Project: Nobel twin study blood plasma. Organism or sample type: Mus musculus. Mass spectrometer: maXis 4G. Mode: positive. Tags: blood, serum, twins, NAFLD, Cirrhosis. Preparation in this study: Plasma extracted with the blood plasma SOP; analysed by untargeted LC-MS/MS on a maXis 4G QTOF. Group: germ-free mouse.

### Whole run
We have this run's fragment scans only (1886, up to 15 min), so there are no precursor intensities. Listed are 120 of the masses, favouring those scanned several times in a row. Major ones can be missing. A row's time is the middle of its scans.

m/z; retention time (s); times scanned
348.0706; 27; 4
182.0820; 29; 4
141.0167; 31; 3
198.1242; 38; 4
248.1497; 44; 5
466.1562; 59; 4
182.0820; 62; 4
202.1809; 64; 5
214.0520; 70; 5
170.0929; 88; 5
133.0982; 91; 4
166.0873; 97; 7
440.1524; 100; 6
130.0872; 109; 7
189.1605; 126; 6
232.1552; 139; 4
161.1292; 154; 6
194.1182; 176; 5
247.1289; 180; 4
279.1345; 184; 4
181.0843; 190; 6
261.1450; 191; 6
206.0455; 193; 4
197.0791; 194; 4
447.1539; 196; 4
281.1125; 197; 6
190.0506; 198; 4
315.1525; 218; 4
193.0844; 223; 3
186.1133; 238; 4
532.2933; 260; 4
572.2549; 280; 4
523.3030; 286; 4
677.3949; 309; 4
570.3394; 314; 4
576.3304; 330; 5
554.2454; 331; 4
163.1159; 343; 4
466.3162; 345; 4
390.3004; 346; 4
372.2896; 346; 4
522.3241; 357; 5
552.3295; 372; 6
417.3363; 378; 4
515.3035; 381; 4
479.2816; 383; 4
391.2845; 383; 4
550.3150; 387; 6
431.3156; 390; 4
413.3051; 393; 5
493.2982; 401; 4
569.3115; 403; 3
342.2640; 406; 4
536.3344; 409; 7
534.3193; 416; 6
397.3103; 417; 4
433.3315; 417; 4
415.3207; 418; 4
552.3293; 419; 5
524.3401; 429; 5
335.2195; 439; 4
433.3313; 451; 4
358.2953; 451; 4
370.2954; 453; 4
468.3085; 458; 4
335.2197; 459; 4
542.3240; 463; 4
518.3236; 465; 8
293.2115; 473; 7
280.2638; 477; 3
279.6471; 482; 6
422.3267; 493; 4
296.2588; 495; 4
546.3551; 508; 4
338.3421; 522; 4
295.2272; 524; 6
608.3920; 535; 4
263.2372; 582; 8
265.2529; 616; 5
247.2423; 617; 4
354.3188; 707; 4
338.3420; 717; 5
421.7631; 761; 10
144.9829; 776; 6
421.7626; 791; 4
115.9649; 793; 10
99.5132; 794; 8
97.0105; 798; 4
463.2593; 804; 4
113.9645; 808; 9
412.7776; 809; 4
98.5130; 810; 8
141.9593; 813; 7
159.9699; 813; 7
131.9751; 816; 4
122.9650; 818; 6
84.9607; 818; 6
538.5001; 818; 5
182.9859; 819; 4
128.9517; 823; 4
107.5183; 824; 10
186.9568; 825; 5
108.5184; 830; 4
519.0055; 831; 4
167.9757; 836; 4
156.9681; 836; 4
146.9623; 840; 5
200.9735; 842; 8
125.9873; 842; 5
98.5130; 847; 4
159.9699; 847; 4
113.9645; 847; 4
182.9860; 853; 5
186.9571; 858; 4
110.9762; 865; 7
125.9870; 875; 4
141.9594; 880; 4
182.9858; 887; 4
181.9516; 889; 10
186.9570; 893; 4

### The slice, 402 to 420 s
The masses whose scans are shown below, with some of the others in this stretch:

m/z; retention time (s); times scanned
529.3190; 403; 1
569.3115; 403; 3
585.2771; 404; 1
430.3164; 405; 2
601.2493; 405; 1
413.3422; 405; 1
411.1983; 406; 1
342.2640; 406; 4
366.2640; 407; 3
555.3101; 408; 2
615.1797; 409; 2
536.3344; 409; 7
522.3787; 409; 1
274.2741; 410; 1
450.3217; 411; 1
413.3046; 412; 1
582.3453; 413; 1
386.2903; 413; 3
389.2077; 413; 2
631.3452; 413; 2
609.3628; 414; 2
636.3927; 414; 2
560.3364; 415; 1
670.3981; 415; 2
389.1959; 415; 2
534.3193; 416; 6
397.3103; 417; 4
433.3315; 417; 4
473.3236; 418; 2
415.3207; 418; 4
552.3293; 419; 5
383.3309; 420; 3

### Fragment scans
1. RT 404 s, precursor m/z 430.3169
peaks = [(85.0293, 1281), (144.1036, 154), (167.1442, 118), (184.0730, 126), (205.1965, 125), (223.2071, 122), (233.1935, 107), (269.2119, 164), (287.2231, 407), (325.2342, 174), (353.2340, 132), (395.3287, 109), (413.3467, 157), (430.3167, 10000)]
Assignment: acylcarnitine; CAR 16:1;O2; C23H43NO6; [M+H]+.
Annotated peaks: 85.0293 C4H5O2+ | 144.1036 C7H14NO2+ | 167.1442 C11H19O+ | 205.1965 C15H25+ | 223.2071 C15H27O+ | 269.2119 C16H29O3+ (loss of C7H15NO3) | 287.2231 C16H31O4+ (loss of C7H13NO2) | 353.2340 C20H33O5+ | 430.3167 C23H44NO6+ precursor

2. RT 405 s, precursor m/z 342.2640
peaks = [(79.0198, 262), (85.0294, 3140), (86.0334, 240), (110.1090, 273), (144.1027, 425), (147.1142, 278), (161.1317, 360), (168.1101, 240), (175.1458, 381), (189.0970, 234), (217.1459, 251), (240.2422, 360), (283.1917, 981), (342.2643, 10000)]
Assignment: Fragments are those of a acylcarnitine. Mass fits CAR 12:1, C19H35NO4, as [M+H]+. The chain is known only by its carbons and double bonds.
Annotated peaks: 85.0294 C4H5O2+ | 144.1027 C7H14NO2+ (loss of C12H22O2) | 217.1459 C11H21O4+ (loss of C8H15N) | 283.1917 C16H27O4+ (loss of C3H9N) | 342.2643 C19H36NO4+ precursor

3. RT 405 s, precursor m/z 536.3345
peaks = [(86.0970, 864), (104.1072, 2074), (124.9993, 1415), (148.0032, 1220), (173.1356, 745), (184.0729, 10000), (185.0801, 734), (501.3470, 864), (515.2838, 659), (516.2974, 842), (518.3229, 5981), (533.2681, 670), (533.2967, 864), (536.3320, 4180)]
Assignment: Ion C26H51NO8P+, likely [M+H]+ of C26H50NO8P; structure open.

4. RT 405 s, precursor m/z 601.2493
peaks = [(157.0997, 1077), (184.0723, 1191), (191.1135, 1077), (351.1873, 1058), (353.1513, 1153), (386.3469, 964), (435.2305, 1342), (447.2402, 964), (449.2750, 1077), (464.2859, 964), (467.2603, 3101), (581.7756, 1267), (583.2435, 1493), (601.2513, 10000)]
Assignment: Losses from the precursor: H2O to 583.2435.

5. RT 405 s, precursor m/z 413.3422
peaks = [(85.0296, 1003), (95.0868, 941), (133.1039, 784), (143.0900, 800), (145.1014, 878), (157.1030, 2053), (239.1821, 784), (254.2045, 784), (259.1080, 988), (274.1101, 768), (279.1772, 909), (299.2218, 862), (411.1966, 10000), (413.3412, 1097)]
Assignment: Ion C28H45O2+, likely [M+H]+ of C28H44O2; structure open.

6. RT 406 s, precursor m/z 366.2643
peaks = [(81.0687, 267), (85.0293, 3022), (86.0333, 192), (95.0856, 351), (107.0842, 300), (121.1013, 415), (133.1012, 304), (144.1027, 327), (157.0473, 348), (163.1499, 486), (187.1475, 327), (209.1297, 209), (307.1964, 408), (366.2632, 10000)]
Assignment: Ranked ion formulas (unconfirmed): C21H36NO4+, score 0.73. Assuming C21H36NO4+: peaks explained: 163.1499 C12H19+, 144.1027 C7H14NO2+, 133.1012 C10H13+, 121.1013 C9H13+, 95.0856 C7H11+, 85.0293 C4H5O2+.

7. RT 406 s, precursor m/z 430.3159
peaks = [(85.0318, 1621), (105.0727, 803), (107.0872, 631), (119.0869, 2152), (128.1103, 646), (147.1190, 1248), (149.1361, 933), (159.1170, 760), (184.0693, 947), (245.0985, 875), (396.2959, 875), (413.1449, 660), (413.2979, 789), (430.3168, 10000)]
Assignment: Ion formula C23H44NO6+; adduct and structure open. A better scan would help confirm this.

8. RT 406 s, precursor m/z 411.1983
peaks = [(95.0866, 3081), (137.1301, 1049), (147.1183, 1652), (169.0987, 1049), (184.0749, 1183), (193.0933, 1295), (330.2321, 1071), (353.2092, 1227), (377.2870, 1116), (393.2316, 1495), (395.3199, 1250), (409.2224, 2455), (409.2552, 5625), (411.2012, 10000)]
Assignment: Ion formula probably C19H32NaO8+. This ion alone may not settle the call.

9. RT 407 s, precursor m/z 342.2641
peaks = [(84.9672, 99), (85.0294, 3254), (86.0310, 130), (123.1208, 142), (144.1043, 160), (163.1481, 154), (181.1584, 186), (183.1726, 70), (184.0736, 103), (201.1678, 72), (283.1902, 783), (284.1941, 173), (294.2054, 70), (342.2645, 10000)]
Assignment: Ion formula C19H36NO4+; adduct and structure open. A better scan would help confirm this.
Annotated peaks: 85.0294 C4H5O2+ | 163.1481 C12H19+ (loss of C7H17NO4) | 342.2645 C19H36NO4+ precursor

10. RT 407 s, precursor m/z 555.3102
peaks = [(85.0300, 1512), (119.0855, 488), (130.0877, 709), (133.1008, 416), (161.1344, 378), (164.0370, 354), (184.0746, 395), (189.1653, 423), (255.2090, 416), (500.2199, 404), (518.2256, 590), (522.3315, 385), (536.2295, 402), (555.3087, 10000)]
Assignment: Low-mass fragments fit 130.0877 C6H12NO2+, 119.0855 C9H11+.

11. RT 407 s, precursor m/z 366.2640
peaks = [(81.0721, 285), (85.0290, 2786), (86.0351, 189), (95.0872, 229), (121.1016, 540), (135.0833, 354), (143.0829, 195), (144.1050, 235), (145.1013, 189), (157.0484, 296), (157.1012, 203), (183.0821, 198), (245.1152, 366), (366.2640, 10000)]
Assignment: Ion formula C21H36NO4+; adduct and structure open. Class: Fatty Acyls.
Annotated peaks: 85.0290 C4H5O2+ | 121.1016 C9H13+ | 145.1013 C11H13+ | 157.1012 C12H13+ | 183.0821 C13H11O+ | 366.2640 C21H36NO4+ precursor

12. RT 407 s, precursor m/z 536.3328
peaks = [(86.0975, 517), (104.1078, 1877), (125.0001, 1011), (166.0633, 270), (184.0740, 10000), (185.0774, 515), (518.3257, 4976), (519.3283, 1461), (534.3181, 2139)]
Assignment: Ion C26H51NO8P+, likely [M+H]+ of C26H50NO8P; structure open. Class: Glycerophospholipids.
Annotated peaks: 86.0975 C5H12N+ | 104.1078 C5H14NO+ | 125.0001 C2H6O4P+ | 184.0740 C5H15NO4P+ | 518.3257 C26H49NO7P+ (loss of H2O)

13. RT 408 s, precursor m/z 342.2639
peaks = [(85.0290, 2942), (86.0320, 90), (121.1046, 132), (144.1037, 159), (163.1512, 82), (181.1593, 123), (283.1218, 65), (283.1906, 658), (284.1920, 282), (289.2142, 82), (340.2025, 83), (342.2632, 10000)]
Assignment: Level 3: CAR 12:1 | C19H35NO4 | [M+H]+.
Annotated peaks: 85.0290 C4H5O2+ | 144.1037 C7H14NO2+ (loss of C12H22O2) | 181.1593 C12H21O+ (loss of C7H15NO3) | 283.1906 C16H27O4+ (loss of C3H9N) | 342.2632 C19H36NO4+ precursor

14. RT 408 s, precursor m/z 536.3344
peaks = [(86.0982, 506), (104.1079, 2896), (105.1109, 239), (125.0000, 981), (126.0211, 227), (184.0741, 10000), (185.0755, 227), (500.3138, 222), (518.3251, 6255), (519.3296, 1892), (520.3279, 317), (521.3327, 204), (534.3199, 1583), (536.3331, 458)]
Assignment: Ion C26H51NO8P+, likely [M+H]+ of C26H50NO8P; structure open. Class: Glycerophospholipids.
Annotated peaks: 104.1079 C5H14NO+ | 125.0000 C2H6O4P+ | 184.0741 C5H15NO4P+ | 518.3251 C26H49NO7P+ (loss of H2O) | 536.3331 C26H51NO8P+ precursor

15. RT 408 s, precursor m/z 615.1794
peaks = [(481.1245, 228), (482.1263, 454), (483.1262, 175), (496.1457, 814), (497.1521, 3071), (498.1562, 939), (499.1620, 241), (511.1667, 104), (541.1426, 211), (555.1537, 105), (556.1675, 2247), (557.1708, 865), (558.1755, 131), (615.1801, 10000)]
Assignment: No annotation.

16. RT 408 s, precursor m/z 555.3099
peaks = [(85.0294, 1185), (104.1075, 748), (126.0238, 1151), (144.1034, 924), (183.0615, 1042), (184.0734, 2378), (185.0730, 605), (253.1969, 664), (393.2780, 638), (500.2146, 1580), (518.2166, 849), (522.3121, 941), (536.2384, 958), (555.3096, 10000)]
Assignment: Low-mass fragments fit 144.1034 C7H14NO2+, 104.1075 C5H14NO+, 85.0294 C4H5O2+. Commonly read as 104.1075 (choline), though other structures fit.

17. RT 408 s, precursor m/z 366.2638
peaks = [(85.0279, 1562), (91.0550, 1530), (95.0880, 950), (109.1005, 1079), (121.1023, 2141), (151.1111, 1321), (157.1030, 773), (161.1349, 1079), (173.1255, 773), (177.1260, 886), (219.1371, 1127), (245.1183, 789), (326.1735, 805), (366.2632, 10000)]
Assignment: Low-mass fragments fit 157.1030 C12H13+, 121.1023 C9H13+, 91.0550 C7H7+. Commonly read as 91.0550 (benzyl or tropylium), though other structures fit.

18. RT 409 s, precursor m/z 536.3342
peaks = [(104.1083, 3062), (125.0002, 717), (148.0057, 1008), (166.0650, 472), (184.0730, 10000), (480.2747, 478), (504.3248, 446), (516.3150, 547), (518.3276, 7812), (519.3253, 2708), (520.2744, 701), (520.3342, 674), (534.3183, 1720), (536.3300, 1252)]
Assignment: Ion C26H51NO8P+, likely [M+H]+ of C26H50NO8P; structure open. Class: Glycerophospholipids.
Annotated peaks: 104.1083 C5H14NO+ | 125.0002 C2H6O4P+ | 480.2747 C22H43NO8P+ (loss of C4H8) | 518.3276 C26H49NO7P+ (loss of H2O)

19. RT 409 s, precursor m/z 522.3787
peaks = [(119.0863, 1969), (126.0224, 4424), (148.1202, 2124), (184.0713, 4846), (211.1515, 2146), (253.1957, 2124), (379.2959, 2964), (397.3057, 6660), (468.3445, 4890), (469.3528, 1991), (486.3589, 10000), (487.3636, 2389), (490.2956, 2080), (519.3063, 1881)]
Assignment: Losses from the precursor: 2 H2O to 486.3589. Low-mass fragments fit 119.0863 C9H11+.

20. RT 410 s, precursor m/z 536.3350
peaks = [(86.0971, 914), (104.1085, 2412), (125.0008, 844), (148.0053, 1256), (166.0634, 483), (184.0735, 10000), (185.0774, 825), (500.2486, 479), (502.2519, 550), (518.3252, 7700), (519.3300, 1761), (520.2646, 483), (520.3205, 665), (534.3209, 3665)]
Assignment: Ion C26H51NO8P+, likely [M+H]+ of C26H50NO8P; structure open. Class: Glycerophospholipids.
Annotated peaks: 86.0971 C5H12N+ | 104.1085 C5H14NO+ | 125.0008 C2H6O4P+ | 166.0634 C5H13NO3P+ | 184.0735 C5H15NO4P+ | 518.3252 C26H49NO7P+ (loss of H2O)

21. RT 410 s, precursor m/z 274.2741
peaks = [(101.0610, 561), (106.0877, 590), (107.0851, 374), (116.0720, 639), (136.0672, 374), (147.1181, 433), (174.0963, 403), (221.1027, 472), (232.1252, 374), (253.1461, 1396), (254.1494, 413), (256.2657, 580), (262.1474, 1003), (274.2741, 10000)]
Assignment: Ion formula probably C16H36NO2+.

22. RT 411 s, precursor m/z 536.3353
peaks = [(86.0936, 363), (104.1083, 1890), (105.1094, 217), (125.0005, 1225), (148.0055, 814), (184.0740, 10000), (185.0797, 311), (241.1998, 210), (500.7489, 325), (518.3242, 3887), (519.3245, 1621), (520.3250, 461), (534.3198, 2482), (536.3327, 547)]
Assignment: Ion C26H51NO8P+, likely [M+H]+ of C26H50NO8P; structure open. Class: Glycerophospholipids.
Annotated peaks: 104.1083 C5H14NO+ | 125.0005 C2H6O4P+ | 184.0740 C5H15NO4P+ | 518.3242 C26H49NO7P+ (loss of H2O) | 536.3327 C26H51NO8P+ precursor

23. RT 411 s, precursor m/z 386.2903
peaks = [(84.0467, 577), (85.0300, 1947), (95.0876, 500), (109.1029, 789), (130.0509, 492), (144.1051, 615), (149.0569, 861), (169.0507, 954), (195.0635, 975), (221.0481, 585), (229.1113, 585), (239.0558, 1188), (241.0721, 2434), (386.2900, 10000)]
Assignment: Ion formula probably C21H40NO5+. The call may need more than this one scan.

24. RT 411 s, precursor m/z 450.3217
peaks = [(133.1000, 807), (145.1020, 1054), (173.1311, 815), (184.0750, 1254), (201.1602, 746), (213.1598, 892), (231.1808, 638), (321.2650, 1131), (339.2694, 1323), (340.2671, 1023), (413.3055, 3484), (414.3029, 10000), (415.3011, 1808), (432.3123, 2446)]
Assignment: Likely Glycoursodeoxycholic acid, CC(CCC(=O)NCC(=O)O)C1CCC2C3C(O)CC4CC(O)CCC4(C)C3CCC12C or a close isomer (C26H43NO5, [M+H]+). Class: Steroids and steroid derivatives.
Annotated peaks: 145.1020 C11H13+ | 321.2650 C17H37O5+ (loss of C9H7N) | 339.2694 C24H35O+ | 340.2671 C23H34NO+ | 414.3029 C26H40NO3+ (loss of 2 H2O) | 432.3123 C26H42NO4+ (loss of H2O)

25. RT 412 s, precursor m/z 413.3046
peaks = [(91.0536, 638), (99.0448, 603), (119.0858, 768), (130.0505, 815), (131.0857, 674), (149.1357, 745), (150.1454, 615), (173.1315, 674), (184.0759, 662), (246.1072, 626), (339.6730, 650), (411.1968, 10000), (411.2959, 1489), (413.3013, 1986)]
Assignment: Low-mass fragments fit 131.0857 C10H11+, 130.0505 C5H8NO3+, 119.0858 C9H11+, 99.0448 C5H7O2+.

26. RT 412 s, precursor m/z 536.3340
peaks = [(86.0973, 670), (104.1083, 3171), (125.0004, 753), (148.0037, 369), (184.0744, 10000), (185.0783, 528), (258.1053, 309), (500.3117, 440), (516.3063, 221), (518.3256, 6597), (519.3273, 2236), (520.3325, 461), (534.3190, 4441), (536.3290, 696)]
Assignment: Ion C26H51NO8P+, likely [M+H]+ of C26H50NO8P; structure open. Class: Glycerophospholipids.
Annotated peaks: 86.0973 C5H12N+ | 104.1083 C5H14NO+ | 125.0004 C2H6O4P+ | 184.0744 C5H15NO4P+ | 518.3256 C26H49NO7P+ (loss of H2O)

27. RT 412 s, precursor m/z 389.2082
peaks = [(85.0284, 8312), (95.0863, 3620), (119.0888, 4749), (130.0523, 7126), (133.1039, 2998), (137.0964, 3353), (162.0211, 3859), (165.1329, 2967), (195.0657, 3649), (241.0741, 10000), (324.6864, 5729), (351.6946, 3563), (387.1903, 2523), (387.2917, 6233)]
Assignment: Low-mass fragments fit 95.0863 C7H11+, 85.0284 C4H5O2+.

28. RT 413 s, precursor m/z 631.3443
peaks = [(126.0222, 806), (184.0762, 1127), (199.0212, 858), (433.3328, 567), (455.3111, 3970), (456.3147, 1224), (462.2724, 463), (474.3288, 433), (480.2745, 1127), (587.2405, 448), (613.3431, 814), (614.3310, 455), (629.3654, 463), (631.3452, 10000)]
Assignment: Ion formula probably C33H52NaO10+. This ion alone may not settle the call.

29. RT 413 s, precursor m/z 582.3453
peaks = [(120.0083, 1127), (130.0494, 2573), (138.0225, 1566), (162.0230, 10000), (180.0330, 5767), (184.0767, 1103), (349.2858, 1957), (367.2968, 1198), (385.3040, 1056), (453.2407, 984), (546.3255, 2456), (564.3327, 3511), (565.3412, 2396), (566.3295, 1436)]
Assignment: Losses from the precursor: 2 H2O to 546.3255.

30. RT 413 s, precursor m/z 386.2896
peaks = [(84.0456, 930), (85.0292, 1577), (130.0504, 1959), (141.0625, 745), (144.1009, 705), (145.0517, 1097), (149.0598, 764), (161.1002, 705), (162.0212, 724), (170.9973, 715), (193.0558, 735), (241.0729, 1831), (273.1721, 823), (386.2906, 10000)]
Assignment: Ion formula probably C21H40NO5+.

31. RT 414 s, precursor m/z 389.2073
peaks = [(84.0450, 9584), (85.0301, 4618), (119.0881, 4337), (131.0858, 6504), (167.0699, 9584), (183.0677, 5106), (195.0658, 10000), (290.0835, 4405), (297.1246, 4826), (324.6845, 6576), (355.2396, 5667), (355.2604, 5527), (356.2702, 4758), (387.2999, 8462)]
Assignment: Ion formula probably C21H29N2O5+.

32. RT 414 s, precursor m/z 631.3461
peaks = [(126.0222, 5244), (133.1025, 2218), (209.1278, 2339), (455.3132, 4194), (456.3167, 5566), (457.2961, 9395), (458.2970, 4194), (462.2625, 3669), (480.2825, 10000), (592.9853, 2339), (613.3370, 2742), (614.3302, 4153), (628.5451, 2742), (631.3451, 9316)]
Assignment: Ion formula probably C33H52NaO10+. This ion alone may not settle the call.

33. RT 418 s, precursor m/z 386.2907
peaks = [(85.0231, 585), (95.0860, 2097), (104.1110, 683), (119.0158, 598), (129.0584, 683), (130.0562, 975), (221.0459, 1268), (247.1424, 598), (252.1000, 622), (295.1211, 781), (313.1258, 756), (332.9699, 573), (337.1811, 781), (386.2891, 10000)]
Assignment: Low-mass fragments fit 95.0860 C7H11+.

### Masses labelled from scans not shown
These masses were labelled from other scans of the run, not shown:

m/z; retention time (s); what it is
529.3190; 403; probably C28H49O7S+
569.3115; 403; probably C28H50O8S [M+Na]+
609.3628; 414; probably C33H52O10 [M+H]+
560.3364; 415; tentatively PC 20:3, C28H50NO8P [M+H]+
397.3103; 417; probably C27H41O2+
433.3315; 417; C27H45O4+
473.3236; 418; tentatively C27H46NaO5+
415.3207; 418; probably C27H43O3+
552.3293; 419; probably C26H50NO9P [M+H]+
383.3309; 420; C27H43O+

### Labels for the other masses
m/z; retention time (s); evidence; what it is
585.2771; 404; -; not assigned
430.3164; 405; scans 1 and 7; CAR 16:1;O2, C23H43NO6 [M+H]+
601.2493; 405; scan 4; not assigned
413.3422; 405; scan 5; probably C28H44O2 [M+H]+
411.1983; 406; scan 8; tentatively C19H32NaO8+
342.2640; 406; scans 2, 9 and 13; CAR 12:1, C19H35NO4 [M+H]+
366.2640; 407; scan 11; C21H36NO4+
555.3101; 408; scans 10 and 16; not assigned
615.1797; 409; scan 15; not assigned
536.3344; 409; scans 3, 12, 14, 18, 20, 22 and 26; probably C26H50NO8P [M+H]+
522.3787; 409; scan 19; not assigned
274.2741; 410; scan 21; tentatively C16H36NO2+
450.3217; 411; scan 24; likely Glycoursodeoxycholic acid or an isomer, C26H43NO5 [M+H]+
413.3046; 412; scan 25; not assigned
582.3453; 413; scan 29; not assigned
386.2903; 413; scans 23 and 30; tentatively C21H40NO5+
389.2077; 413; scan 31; tentatively C21H29N2O5+
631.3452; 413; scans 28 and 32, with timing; probably [M+Na]+ of the molecule that gives 609.3628 (C33H52O10)
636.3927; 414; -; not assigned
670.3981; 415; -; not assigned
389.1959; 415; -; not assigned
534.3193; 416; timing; probably [M+H-H2O]+ of the molecule that gives 552.3293 (C26H50NO9P)

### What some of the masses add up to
- At 414 s, 2 masses probably come from one molecule, C33H52O10: 609.3628 [M+H]+ and 631.3452 [M+Na]+.
- At 419 s, 2 masses probably come from one molecule, C26H50NO9P: 552.3293 [M+H]+ and 534.3193 [M+H-H2O]+.